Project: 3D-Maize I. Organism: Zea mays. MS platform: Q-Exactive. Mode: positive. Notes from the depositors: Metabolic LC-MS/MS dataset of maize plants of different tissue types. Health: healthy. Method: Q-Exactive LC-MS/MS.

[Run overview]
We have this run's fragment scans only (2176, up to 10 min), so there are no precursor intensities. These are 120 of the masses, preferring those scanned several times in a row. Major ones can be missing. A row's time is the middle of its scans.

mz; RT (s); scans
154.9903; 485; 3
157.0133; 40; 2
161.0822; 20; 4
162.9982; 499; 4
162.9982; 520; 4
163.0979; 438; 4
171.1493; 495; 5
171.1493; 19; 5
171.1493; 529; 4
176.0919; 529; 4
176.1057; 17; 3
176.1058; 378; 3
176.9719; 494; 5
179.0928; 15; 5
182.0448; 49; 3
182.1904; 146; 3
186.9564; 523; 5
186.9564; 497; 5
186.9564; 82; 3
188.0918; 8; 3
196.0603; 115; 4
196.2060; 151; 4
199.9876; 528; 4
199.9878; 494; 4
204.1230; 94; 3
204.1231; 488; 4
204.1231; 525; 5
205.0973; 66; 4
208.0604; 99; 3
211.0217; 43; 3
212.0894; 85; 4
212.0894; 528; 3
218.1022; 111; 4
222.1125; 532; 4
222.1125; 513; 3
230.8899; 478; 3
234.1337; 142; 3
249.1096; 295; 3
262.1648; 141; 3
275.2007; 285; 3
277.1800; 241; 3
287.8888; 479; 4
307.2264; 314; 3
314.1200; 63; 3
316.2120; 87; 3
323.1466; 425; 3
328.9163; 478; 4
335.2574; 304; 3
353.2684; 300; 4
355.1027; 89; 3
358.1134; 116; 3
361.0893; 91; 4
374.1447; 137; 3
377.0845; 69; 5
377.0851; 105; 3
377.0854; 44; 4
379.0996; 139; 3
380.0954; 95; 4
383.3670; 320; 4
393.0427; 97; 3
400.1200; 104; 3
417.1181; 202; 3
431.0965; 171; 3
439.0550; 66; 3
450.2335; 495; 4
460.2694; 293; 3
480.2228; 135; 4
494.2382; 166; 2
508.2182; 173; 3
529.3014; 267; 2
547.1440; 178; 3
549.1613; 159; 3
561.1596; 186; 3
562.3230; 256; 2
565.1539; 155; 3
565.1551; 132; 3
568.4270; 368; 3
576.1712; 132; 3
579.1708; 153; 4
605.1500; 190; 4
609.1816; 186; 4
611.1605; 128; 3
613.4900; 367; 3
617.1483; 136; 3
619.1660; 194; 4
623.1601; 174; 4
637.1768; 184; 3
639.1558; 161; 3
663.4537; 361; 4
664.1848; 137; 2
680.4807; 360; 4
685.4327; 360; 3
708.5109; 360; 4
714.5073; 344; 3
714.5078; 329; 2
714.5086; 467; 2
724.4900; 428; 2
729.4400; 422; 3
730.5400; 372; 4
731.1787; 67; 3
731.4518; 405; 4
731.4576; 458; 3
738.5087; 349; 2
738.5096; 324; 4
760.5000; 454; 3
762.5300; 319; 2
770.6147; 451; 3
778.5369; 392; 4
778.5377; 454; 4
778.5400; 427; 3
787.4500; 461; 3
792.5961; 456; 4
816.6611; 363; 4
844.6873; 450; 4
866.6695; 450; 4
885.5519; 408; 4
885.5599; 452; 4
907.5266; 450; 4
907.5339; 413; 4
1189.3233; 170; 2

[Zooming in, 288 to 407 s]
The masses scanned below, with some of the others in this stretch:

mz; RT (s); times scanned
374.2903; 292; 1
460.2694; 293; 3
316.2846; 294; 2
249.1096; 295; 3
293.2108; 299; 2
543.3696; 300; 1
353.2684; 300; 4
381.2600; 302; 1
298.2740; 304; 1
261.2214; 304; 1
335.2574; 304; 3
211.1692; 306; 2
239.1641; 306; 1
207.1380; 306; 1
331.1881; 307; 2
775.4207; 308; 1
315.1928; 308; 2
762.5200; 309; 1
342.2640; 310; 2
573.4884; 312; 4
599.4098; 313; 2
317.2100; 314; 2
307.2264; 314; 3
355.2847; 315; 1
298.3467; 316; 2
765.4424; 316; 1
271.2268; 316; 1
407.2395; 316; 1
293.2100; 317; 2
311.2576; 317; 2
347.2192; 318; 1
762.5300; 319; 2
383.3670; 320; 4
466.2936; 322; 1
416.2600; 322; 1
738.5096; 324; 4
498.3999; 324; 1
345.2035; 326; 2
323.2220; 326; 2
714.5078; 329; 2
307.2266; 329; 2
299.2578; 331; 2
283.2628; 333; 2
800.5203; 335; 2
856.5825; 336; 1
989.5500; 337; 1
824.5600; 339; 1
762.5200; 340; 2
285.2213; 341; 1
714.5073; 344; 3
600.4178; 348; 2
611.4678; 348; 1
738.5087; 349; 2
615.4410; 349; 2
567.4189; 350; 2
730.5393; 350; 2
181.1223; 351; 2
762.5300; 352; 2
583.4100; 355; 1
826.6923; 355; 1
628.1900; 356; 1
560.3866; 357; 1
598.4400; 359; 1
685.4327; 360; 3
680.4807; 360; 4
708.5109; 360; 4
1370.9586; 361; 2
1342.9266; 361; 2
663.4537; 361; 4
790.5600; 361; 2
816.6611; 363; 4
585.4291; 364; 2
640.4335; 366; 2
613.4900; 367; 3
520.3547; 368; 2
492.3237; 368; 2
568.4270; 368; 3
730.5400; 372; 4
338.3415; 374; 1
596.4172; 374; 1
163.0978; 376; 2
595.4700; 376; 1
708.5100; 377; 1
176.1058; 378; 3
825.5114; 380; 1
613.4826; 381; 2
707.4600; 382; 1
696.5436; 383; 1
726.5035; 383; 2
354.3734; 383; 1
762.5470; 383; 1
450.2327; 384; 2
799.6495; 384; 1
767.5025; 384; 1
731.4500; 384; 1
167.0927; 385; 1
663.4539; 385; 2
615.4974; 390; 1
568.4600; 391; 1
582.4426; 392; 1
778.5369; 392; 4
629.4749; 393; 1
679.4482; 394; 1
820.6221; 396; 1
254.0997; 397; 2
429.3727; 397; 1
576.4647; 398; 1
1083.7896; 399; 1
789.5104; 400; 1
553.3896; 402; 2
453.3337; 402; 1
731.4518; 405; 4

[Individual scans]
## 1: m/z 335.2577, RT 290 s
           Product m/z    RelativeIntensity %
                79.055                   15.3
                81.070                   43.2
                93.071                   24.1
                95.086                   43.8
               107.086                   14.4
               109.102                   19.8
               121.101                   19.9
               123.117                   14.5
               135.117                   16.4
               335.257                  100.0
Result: Peaks explained: 95.086 C7H11+, 81.070 C6H9+. Tentatively the lipid MG 18:3 (C21H36O4, [M+H-H2O]+).

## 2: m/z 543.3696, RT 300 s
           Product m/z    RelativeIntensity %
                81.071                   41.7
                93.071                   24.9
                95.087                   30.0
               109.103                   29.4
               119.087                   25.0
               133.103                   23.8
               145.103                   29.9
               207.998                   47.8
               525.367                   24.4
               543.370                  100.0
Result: Unassigned.

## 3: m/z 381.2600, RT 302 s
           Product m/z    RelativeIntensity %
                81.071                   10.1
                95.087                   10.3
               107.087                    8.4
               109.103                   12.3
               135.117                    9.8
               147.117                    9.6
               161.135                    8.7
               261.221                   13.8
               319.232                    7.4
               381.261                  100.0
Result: Ion formula probably C20H38NaO5+. Another ion of the same compound would help confirm this.

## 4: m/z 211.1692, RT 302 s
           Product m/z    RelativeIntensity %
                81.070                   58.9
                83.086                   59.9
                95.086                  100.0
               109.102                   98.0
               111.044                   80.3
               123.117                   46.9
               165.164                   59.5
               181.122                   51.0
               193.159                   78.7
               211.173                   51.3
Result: Neutral losses: H2O to 193.159, CH2O2 to 165.164. By mass alone: 165.164 C12H21+, 111.044 C6H7O2+, 109.102 C8H13+, 95.086 C7H11+, 83.086 C6H11+.

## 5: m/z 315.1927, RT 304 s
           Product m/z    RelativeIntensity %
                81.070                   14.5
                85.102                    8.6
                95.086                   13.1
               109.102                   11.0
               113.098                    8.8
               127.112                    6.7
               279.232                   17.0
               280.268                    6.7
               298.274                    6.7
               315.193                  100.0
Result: Composition C18H28NaO3+; not identified further. Another ion of the same compound would help confirm this.

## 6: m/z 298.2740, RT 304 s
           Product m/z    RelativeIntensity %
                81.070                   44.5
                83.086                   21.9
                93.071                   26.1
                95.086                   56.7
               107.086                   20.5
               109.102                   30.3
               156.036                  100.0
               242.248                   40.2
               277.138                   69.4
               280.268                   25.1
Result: Assigned product ions: 242.248 C15H32NO+, 109.102 C8H13+, 95.086 C7H11+, 81.070 C6H9+. Composition C18H36NO2+; not identified further.

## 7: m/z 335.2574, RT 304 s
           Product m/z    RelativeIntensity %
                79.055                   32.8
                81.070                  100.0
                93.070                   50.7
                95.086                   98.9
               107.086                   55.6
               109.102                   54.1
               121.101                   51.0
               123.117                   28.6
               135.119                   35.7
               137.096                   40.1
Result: Candidate ion formulas, none certain: C21H35O3+, score 0.88. If C21H35O3+: assigned ions: 95.086 C7H11+, 81.070 C6H9+.

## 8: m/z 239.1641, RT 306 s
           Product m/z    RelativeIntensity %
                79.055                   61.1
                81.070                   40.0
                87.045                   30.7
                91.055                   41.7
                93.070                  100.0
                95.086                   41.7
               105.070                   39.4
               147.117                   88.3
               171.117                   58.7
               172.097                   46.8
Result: Fragment formulas: 147.117 C11H15+, 93.070 C7H9+. C14H23O3+; most likely C14H22O3 as [M+H]+. No structure assigned.

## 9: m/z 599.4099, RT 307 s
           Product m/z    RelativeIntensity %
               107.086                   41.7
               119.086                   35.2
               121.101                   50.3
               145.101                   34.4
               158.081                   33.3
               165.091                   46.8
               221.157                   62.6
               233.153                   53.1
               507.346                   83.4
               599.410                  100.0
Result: Ion formula probably C40H55O4+.

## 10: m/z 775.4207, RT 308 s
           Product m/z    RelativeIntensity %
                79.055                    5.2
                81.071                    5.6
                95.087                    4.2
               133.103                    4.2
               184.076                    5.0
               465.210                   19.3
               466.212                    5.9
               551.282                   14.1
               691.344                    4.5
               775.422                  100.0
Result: By mass alone: 79.055 C6H7+.

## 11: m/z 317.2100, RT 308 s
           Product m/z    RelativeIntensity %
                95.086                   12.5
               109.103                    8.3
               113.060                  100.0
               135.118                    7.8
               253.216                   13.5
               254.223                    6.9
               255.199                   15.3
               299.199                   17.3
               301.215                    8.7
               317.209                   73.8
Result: Ion formula probably C18H30NaO3+.

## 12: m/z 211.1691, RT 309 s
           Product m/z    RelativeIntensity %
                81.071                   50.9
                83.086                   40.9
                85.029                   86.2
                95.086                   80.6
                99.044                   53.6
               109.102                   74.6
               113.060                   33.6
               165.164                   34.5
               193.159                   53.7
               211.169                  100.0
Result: Neutral losses: H2O to 193.159, CH2O2 to 165.164. Fragment formulas: 193.159 C13H21O+, 109.102 C8H13+, 95.086 C7H11+, 85.029 C4H5O2+. C13H23O2+; most likely C13H22O2 as [M+H]+. No structure assigned.

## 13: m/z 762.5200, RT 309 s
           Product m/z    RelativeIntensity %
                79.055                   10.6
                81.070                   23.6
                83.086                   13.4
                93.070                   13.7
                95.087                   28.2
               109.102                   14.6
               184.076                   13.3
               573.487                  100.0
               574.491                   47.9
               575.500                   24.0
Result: By mass alone: 109.102 C8H13+, 93.070 C7H9+, 83.086 C6H11+, 81.070 C6H9+, 79.055 C6H7+.

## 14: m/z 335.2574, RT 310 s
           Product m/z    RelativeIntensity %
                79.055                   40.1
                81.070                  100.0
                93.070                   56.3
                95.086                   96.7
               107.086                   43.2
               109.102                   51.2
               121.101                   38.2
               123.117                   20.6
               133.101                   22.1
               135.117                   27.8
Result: Candidate ion formulas, none certain: C21H35O3+, score 0.88. If C21H35O3+: fragment formulas: 95.086 C7H11+, 93.070 C7H9+, 81.070 C6H9+.

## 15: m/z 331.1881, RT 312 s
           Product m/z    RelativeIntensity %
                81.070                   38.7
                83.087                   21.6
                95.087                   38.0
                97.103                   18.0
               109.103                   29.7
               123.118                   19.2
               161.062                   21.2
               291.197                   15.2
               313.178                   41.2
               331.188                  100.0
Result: Neutral losses: H2O to 313.178. C18H28NaO4+; most likely C18H28O4 as [M+Na]+. No structure assigned.

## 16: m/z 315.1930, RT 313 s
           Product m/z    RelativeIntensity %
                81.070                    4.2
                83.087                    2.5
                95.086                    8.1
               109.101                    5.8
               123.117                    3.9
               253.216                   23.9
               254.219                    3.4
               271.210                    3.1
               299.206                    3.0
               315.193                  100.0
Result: Composition C18H28NaO3+; not identified further. Another ion of the same compound would help confirm this.

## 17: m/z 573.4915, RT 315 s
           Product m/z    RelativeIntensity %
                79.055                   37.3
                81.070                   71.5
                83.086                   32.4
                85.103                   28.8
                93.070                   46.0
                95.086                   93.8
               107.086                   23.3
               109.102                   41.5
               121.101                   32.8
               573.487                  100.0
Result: By mass alone: 109.102 C8H13+, 95.086 C7H11+, 93.070 C7H9+, 81.070 C6H9+, 79.055 C6H7+. Candidate ion formulas, none certain: C34H69O4S+, score 0.13.

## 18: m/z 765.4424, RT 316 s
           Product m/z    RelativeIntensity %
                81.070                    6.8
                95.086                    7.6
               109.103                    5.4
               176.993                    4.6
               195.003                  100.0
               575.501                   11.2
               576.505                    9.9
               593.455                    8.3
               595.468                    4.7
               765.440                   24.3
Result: By mass alone: 95.086 C7H11+, 81.070 C6H9+.

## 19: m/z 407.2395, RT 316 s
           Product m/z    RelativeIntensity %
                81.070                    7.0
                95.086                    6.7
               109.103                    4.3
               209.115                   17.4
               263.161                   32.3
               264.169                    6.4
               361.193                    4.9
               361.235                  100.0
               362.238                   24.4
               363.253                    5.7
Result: Neutral losses: CH2O2 to 361.235. Ion formula probably C21H36NaO6+.

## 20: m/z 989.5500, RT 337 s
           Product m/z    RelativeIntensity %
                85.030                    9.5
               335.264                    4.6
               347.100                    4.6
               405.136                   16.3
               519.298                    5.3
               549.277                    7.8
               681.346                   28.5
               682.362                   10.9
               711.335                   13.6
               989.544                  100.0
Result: Not annotated.

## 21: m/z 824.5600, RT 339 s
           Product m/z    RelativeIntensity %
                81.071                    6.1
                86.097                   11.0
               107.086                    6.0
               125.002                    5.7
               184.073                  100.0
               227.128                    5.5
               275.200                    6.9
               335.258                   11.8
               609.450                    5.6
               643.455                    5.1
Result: By mass alone: 107.086 C8H11+, 86.097 C5H12N+, 81.071 C6H9+.

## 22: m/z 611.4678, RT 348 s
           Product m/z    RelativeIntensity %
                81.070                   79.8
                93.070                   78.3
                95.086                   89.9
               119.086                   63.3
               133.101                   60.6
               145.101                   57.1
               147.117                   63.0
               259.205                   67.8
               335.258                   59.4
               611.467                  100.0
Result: Assigned ions: 259.205 C18H27O+, 95.086 C7H11+, 93.070 C7H9+, 81.070 C6H9+. Composition C39H63O5+; not identified further.

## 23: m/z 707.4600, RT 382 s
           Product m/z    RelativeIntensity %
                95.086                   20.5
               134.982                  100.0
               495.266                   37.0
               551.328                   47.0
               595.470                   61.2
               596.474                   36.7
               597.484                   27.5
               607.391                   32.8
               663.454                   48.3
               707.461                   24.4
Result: C38H69NaO8P+; most likely C38H69O8P as [M+Na]+. No structure assigned.
Possible structures for C38H69O8P [M+Na]+ (probability):
- CCC=CCC=CCC=CCCCCCCCC(=O)OC(COC(=O)CCCCCCCCCCCCCCC)COP(=O)(O)OC (17%)
- CCCC=CCC=CCCCCCCCC(=O)OC(COC(=O)CCCCCCCC=CCCCCCCCC)COP(=O)(O)OC (6%)
- CCC=CCC=CCC=CCCCCCCCCCC(=O)OC(COC(=O)CCCCCCCCCCCCC)COP(=O)(O)OC (6%)
- CCCCC=CCC=CCCCCCCCC(=O)OC(COC(=O)CCCCCCCC=CCCCCCCC)COP(=O)(O)OC (3%)
- none of these (68%)

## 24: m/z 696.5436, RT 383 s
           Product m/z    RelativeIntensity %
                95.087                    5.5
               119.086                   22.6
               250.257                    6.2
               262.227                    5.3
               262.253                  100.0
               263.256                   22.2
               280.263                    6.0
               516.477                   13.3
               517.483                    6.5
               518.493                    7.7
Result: Tentatively the lipid HexCer 34:3;O2 (C40H73NO8, [M+H]+).

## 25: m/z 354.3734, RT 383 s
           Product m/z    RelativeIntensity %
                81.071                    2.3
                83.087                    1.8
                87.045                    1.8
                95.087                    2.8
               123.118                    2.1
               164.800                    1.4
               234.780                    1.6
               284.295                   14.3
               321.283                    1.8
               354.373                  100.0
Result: Ion formula probably C23H48NO+.

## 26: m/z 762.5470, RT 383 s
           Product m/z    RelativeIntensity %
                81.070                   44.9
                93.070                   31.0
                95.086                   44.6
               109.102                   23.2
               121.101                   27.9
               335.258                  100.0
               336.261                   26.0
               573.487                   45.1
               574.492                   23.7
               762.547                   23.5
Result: By mass alone: 121.101 C9H13+, 109.102 C8H13+, 95.086 C7H11+, 93.070 C7H9+, 81.070 C6H9+.

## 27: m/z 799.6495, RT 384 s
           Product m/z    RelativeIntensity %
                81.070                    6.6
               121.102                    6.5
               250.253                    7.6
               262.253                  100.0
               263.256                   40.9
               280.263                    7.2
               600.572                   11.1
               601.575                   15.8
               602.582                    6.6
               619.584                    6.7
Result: Tentatively the lipid HexCer 40:2;O3 (C46H87NO9, [M+H]+). What was isolated is the M+1 isotope of that ion.

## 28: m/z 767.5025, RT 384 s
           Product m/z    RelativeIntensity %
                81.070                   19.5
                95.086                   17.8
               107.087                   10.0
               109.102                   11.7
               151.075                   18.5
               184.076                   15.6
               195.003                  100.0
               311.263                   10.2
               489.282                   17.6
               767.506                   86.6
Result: By mass alone: 109.102 C8H13+, 95.086 C7H11+, 81.070 C6H9+.

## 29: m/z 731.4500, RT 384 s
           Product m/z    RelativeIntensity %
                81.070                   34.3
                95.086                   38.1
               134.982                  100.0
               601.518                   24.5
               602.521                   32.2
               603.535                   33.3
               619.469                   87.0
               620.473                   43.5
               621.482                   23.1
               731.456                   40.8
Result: By mass alone: 95.086 C7H11+, 81.070 C6H9+.

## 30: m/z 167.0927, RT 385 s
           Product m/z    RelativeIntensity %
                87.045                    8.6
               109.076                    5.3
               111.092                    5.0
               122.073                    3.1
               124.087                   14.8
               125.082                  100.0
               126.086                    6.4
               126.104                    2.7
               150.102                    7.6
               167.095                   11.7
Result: Neutral losses: C2H2O to 125.082, HNCO to 124.087. Ion formula probably C7H11N4O+. This spectrum alone may not be enough to confirm it.
Possible structures for C7H10N4O [M+H]+ (probability):
- CC(=O)Nc1nc(C)nc(C)n1 (in silico) (4%)
- CC(=O)Nc1nnc(C)c(C)n1 (in silico) (4%)
- N-[6-(methylamino)pyrimidin-4-yl]acetamide, CNc1cc(NC(C)=O)ncn1 (3%)
- none of these (89%)

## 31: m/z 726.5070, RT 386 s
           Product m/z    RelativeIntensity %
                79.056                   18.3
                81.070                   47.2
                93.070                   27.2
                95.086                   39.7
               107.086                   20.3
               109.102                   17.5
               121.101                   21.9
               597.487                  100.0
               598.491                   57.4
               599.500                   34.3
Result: Fragment formulas: 95.086 C7H11+, 81.070 C6H9+. Composition C40H73NO8P+; not identified further.

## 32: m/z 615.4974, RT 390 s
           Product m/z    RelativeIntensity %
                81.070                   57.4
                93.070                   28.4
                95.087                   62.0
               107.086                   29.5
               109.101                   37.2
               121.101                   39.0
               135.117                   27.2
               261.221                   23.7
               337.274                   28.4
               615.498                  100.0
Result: Fragments: 121.101 C9H13+, 81.070 C6H9+. Ion formula probably C39H67O5+.

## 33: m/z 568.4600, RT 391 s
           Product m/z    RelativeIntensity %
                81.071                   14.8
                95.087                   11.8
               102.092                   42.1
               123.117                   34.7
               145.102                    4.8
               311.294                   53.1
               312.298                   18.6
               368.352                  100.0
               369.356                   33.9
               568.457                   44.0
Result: C33H62NO6+; most likely C33H61NO6 as [M+H]+. No structure assigned. A better scan would help confirm this.
Possible structures for C33H61NO6 [M+H]+ (probability):
- CCCCCCCCCCCCCCCCCC(=O)OCCN1C(C)(C)CC(OC(=O)CCC(=O)O)CC1(C)C (in silico) (16%)
- none of these (84%)

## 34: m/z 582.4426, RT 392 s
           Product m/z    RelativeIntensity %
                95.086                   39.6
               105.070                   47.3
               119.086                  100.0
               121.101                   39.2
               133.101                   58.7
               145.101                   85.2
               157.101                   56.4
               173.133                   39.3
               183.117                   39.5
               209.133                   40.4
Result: By mass alone: 157.101 C12H13+, 145.101 C11H13+, 133.101 C10H13+, 119.086 C9H11+, 105.070 C8H9+. Candidate ion formulas, none certain: C39H56N3O+, score 0.08.

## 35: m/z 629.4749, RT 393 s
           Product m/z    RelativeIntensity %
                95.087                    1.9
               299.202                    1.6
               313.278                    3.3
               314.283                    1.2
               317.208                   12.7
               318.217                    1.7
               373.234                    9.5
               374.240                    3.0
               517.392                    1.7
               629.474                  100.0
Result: Ion formula probably C37H66NaO6+.

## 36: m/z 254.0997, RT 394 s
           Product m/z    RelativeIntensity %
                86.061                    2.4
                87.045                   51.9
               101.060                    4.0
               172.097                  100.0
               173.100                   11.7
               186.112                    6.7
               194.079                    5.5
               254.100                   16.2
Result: Tentatively 2-[acetyl(2-acetyloxyethyl)amino]ethyl acetate, CC(=O)OCCN(CCOC(C)=O)C(C)=O (C10H17NO5, [M+Na]+).
Possible structures for C10H17NO5 [M+Na]+ (probability):
- 2-[acetyl(2-acetyloxyethyl)amino]ethyl acetate, CC(=O)OCCN(CCOC(C)=O)C(C)=O (65%)
- none of these (35%)

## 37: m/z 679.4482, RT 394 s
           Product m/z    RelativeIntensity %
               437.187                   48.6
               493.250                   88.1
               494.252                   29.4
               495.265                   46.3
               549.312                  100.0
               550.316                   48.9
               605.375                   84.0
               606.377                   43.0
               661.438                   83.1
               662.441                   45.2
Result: Neutral losses: H2O to 661.438. Ion formula probably C42H64O5P+. A better scan would help confirm this.

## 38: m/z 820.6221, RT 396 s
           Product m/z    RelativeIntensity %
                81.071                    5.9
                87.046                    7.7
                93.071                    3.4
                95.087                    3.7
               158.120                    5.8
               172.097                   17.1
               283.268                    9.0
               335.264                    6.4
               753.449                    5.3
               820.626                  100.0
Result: Assigned ions: 172.097 C8H14NO3+, 93.071 C7H9+. Ion formula probably C48H87NO7P+.

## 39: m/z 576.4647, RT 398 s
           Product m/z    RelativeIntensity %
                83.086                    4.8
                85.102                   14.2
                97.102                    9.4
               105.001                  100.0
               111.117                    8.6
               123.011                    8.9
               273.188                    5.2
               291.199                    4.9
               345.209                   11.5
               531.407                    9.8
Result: C32H66NO5S+; most likely C32H62O5S as [M+NH4]+. No structure assigned. Likely class: Carboxylic acids and derivatives.

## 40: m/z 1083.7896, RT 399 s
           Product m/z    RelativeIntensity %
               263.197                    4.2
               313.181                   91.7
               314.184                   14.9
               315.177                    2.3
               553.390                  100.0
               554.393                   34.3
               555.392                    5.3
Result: Ion formula probably C60H116NaO10S2+. Another ion of the same compound would help confirm this. Much of the strong signal is not assigned to this ion.

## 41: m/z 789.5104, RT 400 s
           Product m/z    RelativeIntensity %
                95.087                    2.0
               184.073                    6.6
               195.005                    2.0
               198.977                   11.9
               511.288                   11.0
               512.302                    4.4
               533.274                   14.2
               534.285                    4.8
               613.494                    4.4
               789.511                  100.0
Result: By mass alone: 95.087 C7H11+.

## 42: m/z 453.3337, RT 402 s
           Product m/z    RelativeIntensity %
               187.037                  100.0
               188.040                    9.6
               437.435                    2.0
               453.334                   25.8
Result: C28H46NaO3+; most likely C28H46O3 as [M+Na]+. No structure assigned. Another ion of the same compound would help confirm this.

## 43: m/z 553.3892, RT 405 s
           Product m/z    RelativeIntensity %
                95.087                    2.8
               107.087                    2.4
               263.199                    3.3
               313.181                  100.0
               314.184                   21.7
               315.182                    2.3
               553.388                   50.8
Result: C30H58NaO5S+; most likely C30H58O5S as [M+Na]+. No structure assigned.
Possible structures for C30H58O5S [M+Na]+ (probability):
- Didodecyl 3,3'-sulphinylbispropionate, CCCCCCCCCCCCOC(=O)CC[S+]([O-])CCC(=O)OCCCCCCCCCCCC (37%)
- none of these (63%)

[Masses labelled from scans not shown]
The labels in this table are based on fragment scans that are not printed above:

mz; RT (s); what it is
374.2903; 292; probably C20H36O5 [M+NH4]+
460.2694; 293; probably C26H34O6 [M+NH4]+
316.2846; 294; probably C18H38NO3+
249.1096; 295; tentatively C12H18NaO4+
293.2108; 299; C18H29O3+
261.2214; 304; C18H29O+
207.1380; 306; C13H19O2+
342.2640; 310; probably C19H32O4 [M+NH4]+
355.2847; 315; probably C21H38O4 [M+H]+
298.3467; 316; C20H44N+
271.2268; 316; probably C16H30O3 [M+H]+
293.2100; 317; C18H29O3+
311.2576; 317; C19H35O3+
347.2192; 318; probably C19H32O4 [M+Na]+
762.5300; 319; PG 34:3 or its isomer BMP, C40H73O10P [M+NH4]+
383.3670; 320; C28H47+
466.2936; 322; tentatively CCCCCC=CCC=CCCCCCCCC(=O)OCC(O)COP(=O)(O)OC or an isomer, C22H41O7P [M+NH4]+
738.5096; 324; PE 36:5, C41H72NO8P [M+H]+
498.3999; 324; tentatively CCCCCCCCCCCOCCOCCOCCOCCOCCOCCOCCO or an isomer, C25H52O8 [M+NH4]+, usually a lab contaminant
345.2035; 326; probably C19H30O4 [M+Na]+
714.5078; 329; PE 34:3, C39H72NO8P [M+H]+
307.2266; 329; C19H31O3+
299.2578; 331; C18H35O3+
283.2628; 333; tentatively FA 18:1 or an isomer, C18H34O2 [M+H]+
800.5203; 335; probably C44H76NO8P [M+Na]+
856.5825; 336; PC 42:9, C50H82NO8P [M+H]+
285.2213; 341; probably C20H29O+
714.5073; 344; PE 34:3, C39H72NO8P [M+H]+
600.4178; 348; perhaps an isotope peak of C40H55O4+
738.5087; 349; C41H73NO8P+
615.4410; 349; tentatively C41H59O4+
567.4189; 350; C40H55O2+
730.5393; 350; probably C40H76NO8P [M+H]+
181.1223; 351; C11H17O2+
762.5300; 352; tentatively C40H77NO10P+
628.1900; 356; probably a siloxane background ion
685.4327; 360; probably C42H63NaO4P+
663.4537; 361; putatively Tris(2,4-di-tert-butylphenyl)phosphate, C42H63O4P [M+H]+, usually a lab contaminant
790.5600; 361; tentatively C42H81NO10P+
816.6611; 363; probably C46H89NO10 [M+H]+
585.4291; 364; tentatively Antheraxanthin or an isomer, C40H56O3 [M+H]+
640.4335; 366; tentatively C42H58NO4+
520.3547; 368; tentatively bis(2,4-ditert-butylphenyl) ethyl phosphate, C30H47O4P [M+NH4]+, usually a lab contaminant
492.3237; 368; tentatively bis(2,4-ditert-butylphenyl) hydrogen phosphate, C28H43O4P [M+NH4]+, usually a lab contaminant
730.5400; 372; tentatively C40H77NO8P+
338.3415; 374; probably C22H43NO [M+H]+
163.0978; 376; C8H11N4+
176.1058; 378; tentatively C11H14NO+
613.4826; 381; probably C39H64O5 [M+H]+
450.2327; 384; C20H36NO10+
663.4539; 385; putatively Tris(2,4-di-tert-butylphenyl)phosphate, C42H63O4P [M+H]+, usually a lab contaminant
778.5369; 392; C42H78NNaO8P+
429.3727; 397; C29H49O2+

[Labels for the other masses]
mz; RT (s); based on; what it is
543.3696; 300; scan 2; unassigned
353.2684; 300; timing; probably [M+H]+ of the molecule that gives 335.2574 (tentatively MG 18:3)
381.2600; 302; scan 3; tentatively C20H38NaO5+
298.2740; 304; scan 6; probably C18H36NO2+
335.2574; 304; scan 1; tentatively MG 18:3, C21H36O4 [M+H-H2O]+
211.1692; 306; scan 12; probably C13H22O2 [M+H]+
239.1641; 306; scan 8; probably C14H22O3 [M+H]+
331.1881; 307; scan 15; probably C18H28O4 [M+Na]+
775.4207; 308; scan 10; unassigned
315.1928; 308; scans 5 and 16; probably C18H28NaO3+
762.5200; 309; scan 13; unassigned
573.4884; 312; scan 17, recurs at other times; unassigned (perhaps background, or a peak's tail)
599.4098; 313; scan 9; tentatively C40H55O4+
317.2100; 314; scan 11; tentatively C18H30NaO3+
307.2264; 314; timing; probably [M+H-H2O]+ of the molecule that gives 342.2640 (C19H32O4)
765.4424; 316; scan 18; unassigned
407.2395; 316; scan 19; tentatively C21H36NaO6+
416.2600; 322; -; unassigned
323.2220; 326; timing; probably [M+H]+ of the molecule that gives 345.2035 (C19H30O4)
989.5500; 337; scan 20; unassigned
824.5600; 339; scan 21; unassigned
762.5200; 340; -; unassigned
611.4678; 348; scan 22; C39H63O5+
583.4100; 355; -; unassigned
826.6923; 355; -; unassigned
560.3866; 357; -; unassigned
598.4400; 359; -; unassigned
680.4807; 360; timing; probably [M+NH4]+ of the molecule that gives 663.4537 (putatively Tris(2,4-di-tert-butylphenyl)phosphate), usually a lab contaminant
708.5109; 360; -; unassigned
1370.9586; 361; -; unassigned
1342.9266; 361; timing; probably [2M+NH4]+ of the molecule that gives 663.4537 (putatively Tris(2,4-di-tert-butylphenyl)phosphate), usually a lab contaminant
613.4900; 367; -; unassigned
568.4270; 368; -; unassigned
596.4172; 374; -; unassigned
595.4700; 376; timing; probably [M+H-H2O]+ of the molecule that gives 613.4826 (C39H64O5)
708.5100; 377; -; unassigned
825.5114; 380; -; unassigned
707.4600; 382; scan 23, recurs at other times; probably C38H69O8P [M+Na]+ (perhaps background, or a peak's tail)
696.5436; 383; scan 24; tentatively HexCer 34:3;O2, C40H73NO8 [M+H]+
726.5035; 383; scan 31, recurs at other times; C40H73NO8P+ (perhaps background, or a peak's tail)
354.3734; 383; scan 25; tentatively C23H48NO+
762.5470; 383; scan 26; unassigned
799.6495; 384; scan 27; perhaps an isotope peak of C46H88NO9+
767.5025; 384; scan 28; unassigned
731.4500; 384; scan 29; unassigned
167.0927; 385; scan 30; tentatively C7H11N4O+
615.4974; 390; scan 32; tentatively C39H67O5+
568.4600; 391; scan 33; probably C33H61NO6 [M+H]+
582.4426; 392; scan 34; unassigned
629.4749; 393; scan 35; tentatively C37H66NaO6+
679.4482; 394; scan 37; tentatively C42H64O5P+
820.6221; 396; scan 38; tentatively C48H87NO7P+
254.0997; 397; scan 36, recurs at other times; tentatively 2-[acetyl(2-acetyloxyethyl)amino]ethyl acetate, C10H17NO5 [M+Na]+, usually a lab contaminant (perhaps background, or a peak's tail)
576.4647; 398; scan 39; probably C32H62O5S [M+NH4]+
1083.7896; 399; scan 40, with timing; probably [2M+Na]+ of the molecule that gives 553.3896 (C30H58O5S)
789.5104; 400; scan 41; unassigned
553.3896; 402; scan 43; probably C30H58O5S [M+Na]+
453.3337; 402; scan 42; probably C28H46O3 [M+Na]+
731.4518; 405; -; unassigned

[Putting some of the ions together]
- At 304 s, 2 masses probably come from one molecule, tentatively MG 18:3 (C21H36O4): 335.2574 [M+H-H2O]+ and 353.2684 [M+H]+.
- At 310 s, 2 masses probably come from one molecule, C19H32O4: 342.2640 [M+NH4]+ and 307.2264 [M+H-H2O]+.
- At 326 s, 2 masses probably come from one molecule, C19H30O4: 345.2035 [M+Na]+ and 323.2220 [M+H]+.
- At 361 s, 3 masses probably come from one molecule, putatively Tris(2,4-di-tert-butylphenyl)phosphate (C42H63O4P), usually a lab contaminant: 663.4537 [M+H]+, 680.4807 [M+NH4]+ and 1342.9266 [2M+NH4]+.
- At 381 s, 2 masses probably come from one molecule, C39H64O5: 613.4826 [M+H]+ and 595.4700 [M+H-H2O]+.
- At 402 s, 2 masses probably come from one molecule, C30H58O5S: 553.3896 [M+Na]+ and 1083.7896 [2M+Na]+.